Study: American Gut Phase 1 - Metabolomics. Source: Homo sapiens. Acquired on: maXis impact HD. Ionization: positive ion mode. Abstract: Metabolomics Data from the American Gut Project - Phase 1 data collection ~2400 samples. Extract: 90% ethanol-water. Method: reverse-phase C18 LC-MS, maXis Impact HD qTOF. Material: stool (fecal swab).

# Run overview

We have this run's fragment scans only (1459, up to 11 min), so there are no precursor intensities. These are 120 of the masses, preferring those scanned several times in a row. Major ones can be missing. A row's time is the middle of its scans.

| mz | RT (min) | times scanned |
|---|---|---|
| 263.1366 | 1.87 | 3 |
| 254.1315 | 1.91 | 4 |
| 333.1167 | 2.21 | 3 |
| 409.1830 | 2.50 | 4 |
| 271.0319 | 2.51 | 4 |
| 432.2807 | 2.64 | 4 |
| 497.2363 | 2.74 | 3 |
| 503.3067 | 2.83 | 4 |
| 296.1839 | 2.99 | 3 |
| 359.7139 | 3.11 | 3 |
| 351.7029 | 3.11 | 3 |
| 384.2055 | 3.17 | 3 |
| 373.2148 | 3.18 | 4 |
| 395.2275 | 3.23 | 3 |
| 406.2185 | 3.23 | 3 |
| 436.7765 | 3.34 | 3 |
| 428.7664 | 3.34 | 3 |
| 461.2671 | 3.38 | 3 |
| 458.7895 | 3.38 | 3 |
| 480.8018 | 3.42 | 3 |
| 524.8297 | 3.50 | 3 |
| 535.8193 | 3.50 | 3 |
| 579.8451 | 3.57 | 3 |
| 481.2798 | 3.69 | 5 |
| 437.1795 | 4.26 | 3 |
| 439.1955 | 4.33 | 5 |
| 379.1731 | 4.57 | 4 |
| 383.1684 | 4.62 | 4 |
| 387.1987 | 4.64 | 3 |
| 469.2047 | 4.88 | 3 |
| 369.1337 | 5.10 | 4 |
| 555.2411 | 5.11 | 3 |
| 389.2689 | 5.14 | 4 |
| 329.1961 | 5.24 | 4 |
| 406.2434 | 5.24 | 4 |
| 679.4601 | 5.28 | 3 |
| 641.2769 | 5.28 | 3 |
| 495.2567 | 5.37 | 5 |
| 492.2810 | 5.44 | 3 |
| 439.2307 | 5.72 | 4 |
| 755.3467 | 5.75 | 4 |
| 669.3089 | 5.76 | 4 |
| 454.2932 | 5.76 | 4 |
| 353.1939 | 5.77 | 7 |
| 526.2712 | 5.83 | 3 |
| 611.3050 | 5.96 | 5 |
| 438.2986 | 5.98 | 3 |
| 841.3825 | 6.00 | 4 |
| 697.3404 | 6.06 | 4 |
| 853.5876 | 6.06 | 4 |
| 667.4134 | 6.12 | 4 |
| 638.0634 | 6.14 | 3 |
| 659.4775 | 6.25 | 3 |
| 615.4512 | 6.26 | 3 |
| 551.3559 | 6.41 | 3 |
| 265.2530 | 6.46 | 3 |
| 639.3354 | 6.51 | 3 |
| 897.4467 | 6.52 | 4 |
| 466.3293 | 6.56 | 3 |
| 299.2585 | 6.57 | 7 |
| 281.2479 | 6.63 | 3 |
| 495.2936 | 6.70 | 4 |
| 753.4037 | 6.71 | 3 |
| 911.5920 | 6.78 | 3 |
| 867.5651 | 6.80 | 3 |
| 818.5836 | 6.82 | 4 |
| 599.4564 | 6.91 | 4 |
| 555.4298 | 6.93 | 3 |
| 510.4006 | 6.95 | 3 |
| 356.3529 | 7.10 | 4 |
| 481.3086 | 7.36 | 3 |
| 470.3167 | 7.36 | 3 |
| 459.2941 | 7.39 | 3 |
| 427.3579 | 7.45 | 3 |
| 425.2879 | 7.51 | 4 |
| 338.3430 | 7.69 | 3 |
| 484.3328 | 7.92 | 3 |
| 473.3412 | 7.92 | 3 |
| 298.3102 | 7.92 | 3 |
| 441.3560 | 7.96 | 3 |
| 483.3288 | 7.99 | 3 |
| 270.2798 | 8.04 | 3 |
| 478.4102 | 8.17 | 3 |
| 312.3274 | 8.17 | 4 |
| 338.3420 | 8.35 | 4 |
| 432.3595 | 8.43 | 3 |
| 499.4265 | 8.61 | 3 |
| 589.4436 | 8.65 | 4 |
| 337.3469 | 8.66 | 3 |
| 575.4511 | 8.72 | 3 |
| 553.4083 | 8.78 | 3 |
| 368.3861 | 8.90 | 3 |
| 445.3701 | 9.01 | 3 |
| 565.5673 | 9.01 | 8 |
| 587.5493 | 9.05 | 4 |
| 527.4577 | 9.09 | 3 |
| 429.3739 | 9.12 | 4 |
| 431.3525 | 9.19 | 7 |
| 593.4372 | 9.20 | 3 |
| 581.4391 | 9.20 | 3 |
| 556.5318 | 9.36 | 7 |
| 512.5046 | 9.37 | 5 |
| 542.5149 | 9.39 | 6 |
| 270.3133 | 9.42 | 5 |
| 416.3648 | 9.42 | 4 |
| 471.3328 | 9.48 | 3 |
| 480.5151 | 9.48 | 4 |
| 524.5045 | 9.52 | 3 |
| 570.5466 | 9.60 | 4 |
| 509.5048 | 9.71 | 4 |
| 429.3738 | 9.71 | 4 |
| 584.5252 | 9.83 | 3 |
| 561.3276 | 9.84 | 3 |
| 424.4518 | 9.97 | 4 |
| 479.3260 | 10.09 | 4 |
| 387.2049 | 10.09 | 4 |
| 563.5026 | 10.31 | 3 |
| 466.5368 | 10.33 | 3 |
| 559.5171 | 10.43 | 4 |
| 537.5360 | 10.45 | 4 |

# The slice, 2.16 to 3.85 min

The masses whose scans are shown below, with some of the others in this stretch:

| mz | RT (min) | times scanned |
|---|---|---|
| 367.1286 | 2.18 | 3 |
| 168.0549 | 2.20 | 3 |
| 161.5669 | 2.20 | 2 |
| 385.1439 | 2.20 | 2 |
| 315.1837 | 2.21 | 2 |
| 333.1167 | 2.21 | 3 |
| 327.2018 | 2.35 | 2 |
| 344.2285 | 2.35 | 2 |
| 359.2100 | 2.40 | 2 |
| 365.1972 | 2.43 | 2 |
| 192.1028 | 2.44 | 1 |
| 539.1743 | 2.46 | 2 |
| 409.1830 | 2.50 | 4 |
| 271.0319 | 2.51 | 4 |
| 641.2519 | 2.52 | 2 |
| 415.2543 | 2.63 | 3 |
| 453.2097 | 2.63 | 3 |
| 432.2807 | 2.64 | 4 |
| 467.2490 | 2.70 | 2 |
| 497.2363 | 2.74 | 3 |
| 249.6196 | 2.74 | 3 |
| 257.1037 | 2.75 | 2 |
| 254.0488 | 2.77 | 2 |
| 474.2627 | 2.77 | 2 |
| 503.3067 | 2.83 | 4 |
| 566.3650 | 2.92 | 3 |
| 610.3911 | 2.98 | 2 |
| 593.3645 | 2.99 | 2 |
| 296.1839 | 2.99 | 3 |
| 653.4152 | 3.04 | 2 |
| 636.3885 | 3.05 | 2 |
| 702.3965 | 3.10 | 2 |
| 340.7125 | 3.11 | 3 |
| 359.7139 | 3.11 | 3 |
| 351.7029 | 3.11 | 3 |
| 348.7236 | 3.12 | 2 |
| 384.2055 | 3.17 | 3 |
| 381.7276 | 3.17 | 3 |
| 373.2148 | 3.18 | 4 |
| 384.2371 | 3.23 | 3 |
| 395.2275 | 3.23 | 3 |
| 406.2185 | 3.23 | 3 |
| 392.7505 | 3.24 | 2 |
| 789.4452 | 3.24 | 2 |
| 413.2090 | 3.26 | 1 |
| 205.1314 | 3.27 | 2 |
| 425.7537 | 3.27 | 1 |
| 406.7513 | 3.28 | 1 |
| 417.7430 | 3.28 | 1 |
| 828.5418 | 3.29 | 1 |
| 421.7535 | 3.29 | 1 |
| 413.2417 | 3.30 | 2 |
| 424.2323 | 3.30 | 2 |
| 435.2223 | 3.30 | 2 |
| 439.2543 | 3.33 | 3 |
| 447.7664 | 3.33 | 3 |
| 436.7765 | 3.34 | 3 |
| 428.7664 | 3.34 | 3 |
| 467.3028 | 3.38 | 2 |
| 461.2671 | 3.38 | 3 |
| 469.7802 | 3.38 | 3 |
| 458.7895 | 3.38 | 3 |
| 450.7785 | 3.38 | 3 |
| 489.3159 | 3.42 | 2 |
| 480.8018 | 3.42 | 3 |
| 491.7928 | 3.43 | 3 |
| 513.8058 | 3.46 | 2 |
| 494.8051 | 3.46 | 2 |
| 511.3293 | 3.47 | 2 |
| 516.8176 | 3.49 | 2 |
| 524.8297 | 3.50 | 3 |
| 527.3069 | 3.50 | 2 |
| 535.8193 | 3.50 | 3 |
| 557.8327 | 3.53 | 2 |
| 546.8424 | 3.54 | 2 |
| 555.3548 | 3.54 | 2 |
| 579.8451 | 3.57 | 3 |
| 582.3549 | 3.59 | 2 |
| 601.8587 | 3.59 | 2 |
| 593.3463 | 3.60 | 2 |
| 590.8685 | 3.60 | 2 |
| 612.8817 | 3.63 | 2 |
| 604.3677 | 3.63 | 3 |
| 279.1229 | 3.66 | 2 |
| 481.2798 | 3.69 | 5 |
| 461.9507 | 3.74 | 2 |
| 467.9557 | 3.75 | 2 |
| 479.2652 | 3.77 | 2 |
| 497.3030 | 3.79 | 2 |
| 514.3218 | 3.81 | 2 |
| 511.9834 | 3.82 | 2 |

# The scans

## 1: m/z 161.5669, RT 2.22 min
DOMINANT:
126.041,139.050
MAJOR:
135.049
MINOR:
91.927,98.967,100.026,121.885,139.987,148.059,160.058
Unknown.

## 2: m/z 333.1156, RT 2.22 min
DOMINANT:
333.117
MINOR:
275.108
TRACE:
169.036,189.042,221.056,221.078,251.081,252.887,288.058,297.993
Tentative composition C12H22NaO9+. This scan alone may not settle the call.

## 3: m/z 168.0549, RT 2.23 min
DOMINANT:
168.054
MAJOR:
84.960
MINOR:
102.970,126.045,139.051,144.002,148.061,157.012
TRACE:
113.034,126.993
Neutral losses: C2H2O to 126.045.

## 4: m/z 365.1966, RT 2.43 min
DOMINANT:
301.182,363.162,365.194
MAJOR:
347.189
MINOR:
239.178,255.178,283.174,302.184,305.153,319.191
Ion formula C20H29O6+; adduct and structure open.

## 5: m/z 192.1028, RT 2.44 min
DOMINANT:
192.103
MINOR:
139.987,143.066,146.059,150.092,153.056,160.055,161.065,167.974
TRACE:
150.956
Tentative composition C11H14NO2+. This scan alone may not settle the call.

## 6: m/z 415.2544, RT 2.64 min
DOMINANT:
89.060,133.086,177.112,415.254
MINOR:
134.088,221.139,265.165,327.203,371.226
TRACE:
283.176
Neutral formula C18H38O10 ([M+H]+); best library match Nonaethylene glycol, SMILES OCCOCCOCCOCCOCCOCCOCCOCCOCCO. No standard was run, so an isomer is possible. Compound class: Organic oxygen compounds / Organooxygen compounds.
Annotated peaks: 89.060: C4H9O2+; 133.086: C6H13O3+; 177.112: C8H17O4+; 221.139: C10H21O5+; 265.165: C12H25O6+; 283.176: C12H27O7+; 371.226: C16H35O9+ (C2H4O lost); 415.254: precursor

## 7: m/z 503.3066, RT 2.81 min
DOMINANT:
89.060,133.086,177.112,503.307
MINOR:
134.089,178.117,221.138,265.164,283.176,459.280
[M+H]+ of undecaethylene glycol (C22H46O12); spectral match. OCCOCCOCCOCCOCCOCCOCCOCCOCCOCCOCCO. Class: Organic oxygen compounds / Organooxygen compounds.
Annotated peaks: 89.060: C4H9O2+; 133.086: C6H13O3+; 177.112: C8H17O4+; 221.138: C10H21O5+; 265.164: C12H25O6+; 283.176: C12H27O7+; 459.280: C20H43O11+ (C2H4O lost); 503.307: precursor

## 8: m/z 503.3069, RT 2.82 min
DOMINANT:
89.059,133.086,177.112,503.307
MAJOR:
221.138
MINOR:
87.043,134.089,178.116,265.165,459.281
[M+H]+ of undecaethylene glycol (C22H46O12); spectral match. OCCOCCOCCOCCOCCOCCOCCOCCOCCOCCOCCO.
Annotated peaks: 87.043: C4H7O2+; 89.059: C4H9O2+; 133.086: C6H13O3+; 177.112: C8H17O4+; 221.138: C10H21O5+; 265.165: C12H25O6+; 459.281: C20H43O11+ (C2H4O lost); 503.307: precursor

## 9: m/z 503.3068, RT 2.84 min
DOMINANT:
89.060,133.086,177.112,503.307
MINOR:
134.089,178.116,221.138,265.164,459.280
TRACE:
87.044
C22H46O12, seen as [M+H]+. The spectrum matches undecaethylene glycol, OCCOCCOCCOCCOCCOCCOCCOCCOCCOCCOCCO (MSI level 2). Class: Organooxygen compounds.
Annotated peaks: 87.044: C4H7O2+; 89.060: C4H9O2+; 133.086: C6H13O3+; 177.112: C8H17O4+; 221.138: C10H21O5+; 265.164: C12H25O6+; 503.307: precursor

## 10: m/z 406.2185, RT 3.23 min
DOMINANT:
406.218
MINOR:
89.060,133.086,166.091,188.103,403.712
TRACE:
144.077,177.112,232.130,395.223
Probably not a sample metabolite as such: magnesium adduct ion, MgC16H35N4O4Cl+. Confidence 0.51.

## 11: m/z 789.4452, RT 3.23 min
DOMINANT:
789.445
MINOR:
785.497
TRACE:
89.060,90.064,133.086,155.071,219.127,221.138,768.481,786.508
Tentative composition C34H70NaO18+. Another ion of the same compound would help confirm this.

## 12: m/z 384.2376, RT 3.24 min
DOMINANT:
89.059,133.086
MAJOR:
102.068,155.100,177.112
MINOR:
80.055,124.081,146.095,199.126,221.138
Candidate ion formulas, none certain: C20H34NO6+, score 0.58. If C20H34NO6+: peaks explained: 221.138 C10H21O5+, 177.112 C8H17O4+, 133.086 C6H13O3+, 89.059 C4H9O2+.

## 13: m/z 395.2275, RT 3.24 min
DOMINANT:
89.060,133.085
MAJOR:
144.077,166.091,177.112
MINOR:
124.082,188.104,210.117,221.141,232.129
Tentative composition C18H35O9+. Another ion of the same compound would help confirm this. Confidence 0.54.
Annotated peaks: 89.060: C4H9O2+; 133.085: C6H13O3+; 177.112: C8H17O4+

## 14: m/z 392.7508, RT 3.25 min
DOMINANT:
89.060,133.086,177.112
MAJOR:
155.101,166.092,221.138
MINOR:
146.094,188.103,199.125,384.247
Small ions: 133.086 C6H13O3+, 89.060 C4H9O2+.

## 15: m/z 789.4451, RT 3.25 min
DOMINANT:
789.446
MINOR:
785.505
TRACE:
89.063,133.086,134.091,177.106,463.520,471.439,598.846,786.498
Tentative composition C34H70NaO18+. Another ion of the same compound would help confirm this.

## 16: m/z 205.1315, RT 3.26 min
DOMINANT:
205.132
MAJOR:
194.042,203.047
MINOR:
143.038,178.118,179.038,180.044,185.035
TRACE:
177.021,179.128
Ion formula C10H18N2NaO+; adduct and structure open. This scan alone may not settle the call.

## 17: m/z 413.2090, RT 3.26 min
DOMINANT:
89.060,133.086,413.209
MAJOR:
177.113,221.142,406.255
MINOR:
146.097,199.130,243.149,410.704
Small ions: 146.097 C10H12N+, 133.086 C6H13O3+, 89.060 C4H9O2+.

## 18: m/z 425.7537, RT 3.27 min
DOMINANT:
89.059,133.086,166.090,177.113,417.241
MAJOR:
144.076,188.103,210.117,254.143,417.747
Small ions: 89.059 C4H9O2+.

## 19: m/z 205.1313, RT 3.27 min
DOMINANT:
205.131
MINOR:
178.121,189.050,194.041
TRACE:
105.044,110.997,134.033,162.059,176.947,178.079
Ion formula C10H18N2NaO+; adduct and structure open. This scan alone may not settle the call.

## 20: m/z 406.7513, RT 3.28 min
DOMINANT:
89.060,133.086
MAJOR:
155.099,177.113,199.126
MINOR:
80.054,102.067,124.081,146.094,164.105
Small ions: 133.086 C6H13O3+, 89.060 C4H9O2+.

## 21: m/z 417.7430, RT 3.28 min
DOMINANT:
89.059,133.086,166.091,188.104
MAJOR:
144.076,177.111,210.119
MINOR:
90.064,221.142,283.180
Small ions: 144.076 C5H10N3O2+, 133.086 C6H13O3+, 89.059 C4H9O2+.

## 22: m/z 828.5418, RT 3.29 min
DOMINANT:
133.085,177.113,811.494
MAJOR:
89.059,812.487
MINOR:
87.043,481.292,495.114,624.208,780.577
Small ions: 89.059 C4H9O2+, 87.043 C4H7O2+.

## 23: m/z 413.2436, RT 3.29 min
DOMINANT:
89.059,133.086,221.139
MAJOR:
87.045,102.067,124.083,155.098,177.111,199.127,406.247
Tentative composition C24H33N2O4+. Confidence 0.58.
Annotated peaks: 87.045: C4H7O2+

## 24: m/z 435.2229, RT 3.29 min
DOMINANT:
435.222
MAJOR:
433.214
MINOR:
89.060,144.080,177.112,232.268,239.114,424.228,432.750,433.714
Small ions: 144.080 C10H10N+, 89.060 C4H9O2+.

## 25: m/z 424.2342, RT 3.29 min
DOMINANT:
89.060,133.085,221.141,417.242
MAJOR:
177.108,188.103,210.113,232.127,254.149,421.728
Tentative composition C22H34NO7+. This scan alone may not settle the call.

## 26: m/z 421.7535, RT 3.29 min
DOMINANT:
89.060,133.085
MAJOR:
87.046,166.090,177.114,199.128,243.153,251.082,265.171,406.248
Small ions: 89.060 C4H9O2+.

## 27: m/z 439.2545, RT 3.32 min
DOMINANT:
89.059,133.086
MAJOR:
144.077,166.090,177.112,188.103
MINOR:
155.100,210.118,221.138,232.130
Tentative composition C20H39O10+. Another ion of the same compound would help confirm this. Confidence 0.53.
Annotated peaks: 89.059: C4H9O2+; 133.086: C6H13O3+; 177.112: C8H17O4+; 221.138: C10H21O5+

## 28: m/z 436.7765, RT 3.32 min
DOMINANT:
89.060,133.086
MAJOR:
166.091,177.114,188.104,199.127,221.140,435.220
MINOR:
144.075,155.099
Small ions: 89.060 C4H9O2+.

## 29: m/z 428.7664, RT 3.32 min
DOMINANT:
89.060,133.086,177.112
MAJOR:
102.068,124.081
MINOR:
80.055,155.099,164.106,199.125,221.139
Small ions: 89.060 C4H9O2+.

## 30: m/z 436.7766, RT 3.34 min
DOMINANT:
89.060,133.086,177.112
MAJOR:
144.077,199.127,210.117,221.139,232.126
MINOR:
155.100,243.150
Small ions: 133.086 C6H13O3+, 89.060 C4H9O2+.

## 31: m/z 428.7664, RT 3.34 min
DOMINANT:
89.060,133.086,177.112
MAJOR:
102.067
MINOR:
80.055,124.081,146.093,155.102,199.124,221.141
Small ions: 133.086 C6H13O3+, 89.060 C4H9O2+.

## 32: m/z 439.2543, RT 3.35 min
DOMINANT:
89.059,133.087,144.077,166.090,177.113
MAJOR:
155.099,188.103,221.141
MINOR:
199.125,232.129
Tentative composition C20H39O10+. Another ion of the same compound would help confirm this.

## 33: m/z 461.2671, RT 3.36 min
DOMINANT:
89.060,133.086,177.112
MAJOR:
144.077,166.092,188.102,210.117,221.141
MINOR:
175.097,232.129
Small ions: 133.086 C6H13O3+, 89.060 C4H9O2+.

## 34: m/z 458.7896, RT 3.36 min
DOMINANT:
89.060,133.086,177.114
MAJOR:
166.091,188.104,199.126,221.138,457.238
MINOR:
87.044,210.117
Small ions: 89.060 C4H9O2+, 87.044 C4H7O2+.

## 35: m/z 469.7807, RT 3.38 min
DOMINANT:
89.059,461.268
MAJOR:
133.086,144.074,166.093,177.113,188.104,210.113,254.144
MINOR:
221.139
Small ions: 133.086 C6H13O3+, 89.059 C4H9O2+.

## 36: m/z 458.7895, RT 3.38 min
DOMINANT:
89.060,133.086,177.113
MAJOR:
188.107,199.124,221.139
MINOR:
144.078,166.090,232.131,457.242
Small ions: 133.086 C6H13O3+, 89.060 C4H9O2+.

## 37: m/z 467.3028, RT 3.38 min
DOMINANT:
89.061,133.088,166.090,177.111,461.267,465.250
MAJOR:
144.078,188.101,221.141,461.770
Tentative composition C26H43O7+. This scan alone may not settle the call. Much of the strong signal is not assigned to this ion.

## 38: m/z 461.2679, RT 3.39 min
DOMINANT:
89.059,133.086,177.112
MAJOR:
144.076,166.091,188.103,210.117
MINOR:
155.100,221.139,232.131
Small ions: 133.086 C6H13O3+, 89.059 C4H9O2+.

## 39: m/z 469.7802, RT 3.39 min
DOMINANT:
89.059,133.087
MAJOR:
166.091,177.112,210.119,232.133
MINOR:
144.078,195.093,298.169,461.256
Small ions: 133.087 C6H13O3+, 89.059 C4H9O2+.

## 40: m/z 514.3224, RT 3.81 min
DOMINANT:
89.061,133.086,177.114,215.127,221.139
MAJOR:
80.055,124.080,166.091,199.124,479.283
Ion formula C23H48NO11+; adduct and structure open. Confidence 0.95.
Annotated peaks: 133.086: C6H13O3+; 177.114: C11H15NO+•; 215.127: C11H19O4+; 221.139: C10H21O5+; 479.283: C23H43O10+ (H2O + NH3 lost)

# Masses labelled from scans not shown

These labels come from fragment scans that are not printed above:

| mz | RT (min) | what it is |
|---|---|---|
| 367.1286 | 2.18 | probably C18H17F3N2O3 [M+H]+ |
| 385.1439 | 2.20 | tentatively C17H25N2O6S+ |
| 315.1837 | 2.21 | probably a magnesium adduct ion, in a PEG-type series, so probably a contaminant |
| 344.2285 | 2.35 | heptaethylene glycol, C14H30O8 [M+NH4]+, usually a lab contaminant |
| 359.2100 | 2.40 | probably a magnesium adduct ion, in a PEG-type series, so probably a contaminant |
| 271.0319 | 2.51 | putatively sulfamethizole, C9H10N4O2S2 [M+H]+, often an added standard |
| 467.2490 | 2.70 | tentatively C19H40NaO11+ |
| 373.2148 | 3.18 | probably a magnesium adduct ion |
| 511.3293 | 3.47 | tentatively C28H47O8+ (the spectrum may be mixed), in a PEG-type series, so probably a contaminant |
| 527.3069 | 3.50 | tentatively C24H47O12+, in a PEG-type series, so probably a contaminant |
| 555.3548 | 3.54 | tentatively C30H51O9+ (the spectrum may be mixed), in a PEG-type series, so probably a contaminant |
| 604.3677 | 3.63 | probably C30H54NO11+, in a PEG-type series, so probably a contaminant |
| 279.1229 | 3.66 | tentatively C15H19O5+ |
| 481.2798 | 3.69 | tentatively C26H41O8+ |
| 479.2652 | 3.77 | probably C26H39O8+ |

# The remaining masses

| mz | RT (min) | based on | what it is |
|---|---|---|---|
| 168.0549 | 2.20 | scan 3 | unknown |
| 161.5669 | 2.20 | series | probably an ethoxylated polymer, one of a series with steps of C2H4O |
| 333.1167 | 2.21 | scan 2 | tentatively C12H22NaO9+ |
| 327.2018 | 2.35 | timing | probably [M+H]+ of the molecule that gives 344.2285 (heptaethylene glycol), usually a lab contaminant |
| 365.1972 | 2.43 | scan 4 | probably C20H29O6+ |
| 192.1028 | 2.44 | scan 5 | tentatively C11H14NO2+ |
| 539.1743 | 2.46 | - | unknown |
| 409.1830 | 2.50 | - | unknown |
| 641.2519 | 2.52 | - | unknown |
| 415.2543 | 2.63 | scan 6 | putatively Nonaethylene glycol, C18H38O10 [M+H]+, usually a lab contaminant |
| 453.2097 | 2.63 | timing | probably [M+K]+ of the molecule that gives 415.2543 (putatively Nonaethylene glycol), usually a lab contaminant |
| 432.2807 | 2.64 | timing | probably [M+NH4]+ of the molecule that gives 415.2543 (putatively Nonaethylene glycol), usually a lab contaminant |
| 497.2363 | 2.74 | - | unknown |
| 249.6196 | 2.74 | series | probably an ethoxylated polymer, one of a series with steps of C2H4O |
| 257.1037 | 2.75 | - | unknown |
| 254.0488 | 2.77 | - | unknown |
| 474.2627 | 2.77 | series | probably an ethoxylated polymer, one of a series with steps of C2H4O |
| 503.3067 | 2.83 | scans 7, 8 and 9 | putatively undecaethylene glycol, C22H46O12 [M+H]+, usually a lab contaminant |
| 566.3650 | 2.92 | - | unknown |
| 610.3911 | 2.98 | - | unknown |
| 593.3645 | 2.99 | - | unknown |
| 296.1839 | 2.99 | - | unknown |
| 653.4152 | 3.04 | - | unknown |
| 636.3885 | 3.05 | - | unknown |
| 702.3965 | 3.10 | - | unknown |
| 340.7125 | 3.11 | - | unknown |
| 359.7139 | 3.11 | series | probably an ethoxylated polymer, one of a series with steps of C2H4O |
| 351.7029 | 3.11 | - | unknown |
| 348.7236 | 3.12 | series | probably an ethoxylated polymer, one of a series with steps of C2H4O |
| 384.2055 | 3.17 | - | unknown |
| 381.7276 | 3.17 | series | probably an ethoxylated polymer, one of a series with steps of C2H4O |
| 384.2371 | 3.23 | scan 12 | unknown |
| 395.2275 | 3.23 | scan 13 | tentatively C18H35O9+, in a PEG-type series, so probably a contaminant |
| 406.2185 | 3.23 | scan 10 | probably a magnesium adduct ion |
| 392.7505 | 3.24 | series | probably an ethoxylated polymer, one of a series with steps of C2H4O |
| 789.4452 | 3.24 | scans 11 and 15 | tentatively C34H70NaO18+ |
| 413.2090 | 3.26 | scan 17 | unknown |
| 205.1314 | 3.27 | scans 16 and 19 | probably C10H18N2NaO+ |
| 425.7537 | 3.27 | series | probably an ethoxylated polymer, one of a series with steps of C2H4O |
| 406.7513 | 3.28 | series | probably an ethoxylated polymer, one of a series with steps of C2H4O |
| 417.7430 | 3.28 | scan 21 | unknown |
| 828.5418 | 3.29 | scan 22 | unknown |
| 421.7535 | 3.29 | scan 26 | unknown |
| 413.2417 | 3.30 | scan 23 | tentatively C24H33N2O4+ |
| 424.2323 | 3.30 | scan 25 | tentatively C22H34NO7+ |
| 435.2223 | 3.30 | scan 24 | unknown |
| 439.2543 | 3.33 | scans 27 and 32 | tentatively C20H39O10+, in a PEG-type series, so probably a contaminant |
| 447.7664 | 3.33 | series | probably an ethoxylated polymer, one of a series with steps of C2H4O |
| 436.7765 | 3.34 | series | probably an ethoxylated polymer, one of a series with steps of C2H4O |
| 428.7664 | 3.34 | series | probably an ethoxylated polymer, one of a series with steps of C2H4O |
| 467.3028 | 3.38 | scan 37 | tentatively C26H43O7+ (the spectrum may be mixed), in a PEG-type series, so probably a contaminant |
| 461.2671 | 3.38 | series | probably an ethoxylated polymer, one of a series with steps of C2H4O |
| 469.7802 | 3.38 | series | probably an ethoxylated polymer, one of a series with steps of C2H4O |
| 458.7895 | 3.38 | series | probably an ethoxylated polymer, one of a series with steps of C2H4O |
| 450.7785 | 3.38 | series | probably an ethoxylated polymer, one of a series with steps of C2H4O |
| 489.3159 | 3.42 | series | probably an ethoxylated polymer, one of a series with steps of C2H4O |
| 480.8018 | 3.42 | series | probably an ethoxylated polymer, one of a series with steps of C2H4O |
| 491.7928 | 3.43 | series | probably an ethoxylated polymer, one of a series with steps of C2H4O |
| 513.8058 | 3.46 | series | probably an ethoxylated polymer, one of a series with steps of C2H4O |
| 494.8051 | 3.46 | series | probably an ethoxylated polymer, one of a series with steps of C2H4O |
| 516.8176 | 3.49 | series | probably an ethoxylated polymer, one of a series with steps of C2H4O |
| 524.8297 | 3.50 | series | probably an ethoxylated polymer, one of a series with steps of C2H4O |
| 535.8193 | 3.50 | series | probably an ethoxylated polymer, one of a series with steps of C2H4O |
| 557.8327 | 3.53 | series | probably an ethoxylated polymer, one of a series with steps of C2H4O |
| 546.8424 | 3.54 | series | probably an ethoxylated polymer, one of a series with steps of C2H4O |
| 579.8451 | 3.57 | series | probably an ethoxylated polymer, one of a series with steps of C2H4O |
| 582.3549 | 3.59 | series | probably an ethoxylated polymer, one of a series with steps of C2H4O |
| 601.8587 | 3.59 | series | probably an ethoxylated polymer, one of a series with steps of C2H4O |
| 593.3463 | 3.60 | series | probably an ethoxylated polymer, one of a series with steps of C2H4O |
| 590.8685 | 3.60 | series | probably an ethoxylated polymer, one of a series with steps of C2H4O |
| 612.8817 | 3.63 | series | probably an ethoxylated polymer, one of a series with steps of C2H4O |
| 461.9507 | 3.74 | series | probably an ethoxylated polymer, one of a series with steps of C2H4O |
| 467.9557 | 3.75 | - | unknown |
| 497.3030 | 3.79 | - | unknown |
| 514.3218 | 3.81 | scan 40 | C23H48NO11+ |
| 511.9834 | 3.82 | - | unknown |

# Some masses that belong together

- At 2.35 min, 2 masses probably come from one molecule, heptaethylene glycol (C14H30O8), usually a lab contaminant: 344.2285 [M+NH4]+ and 327.2018 [M+H]+.
- At 2.63 min, 3 masses probably come from one molecule, putatively Nonaethylene glycol (C18H38O10), usually a lab contaminant: 415.2543 [M+H]+, 432.2807 [M+NH4]+ and 453.2097 [M+K]+.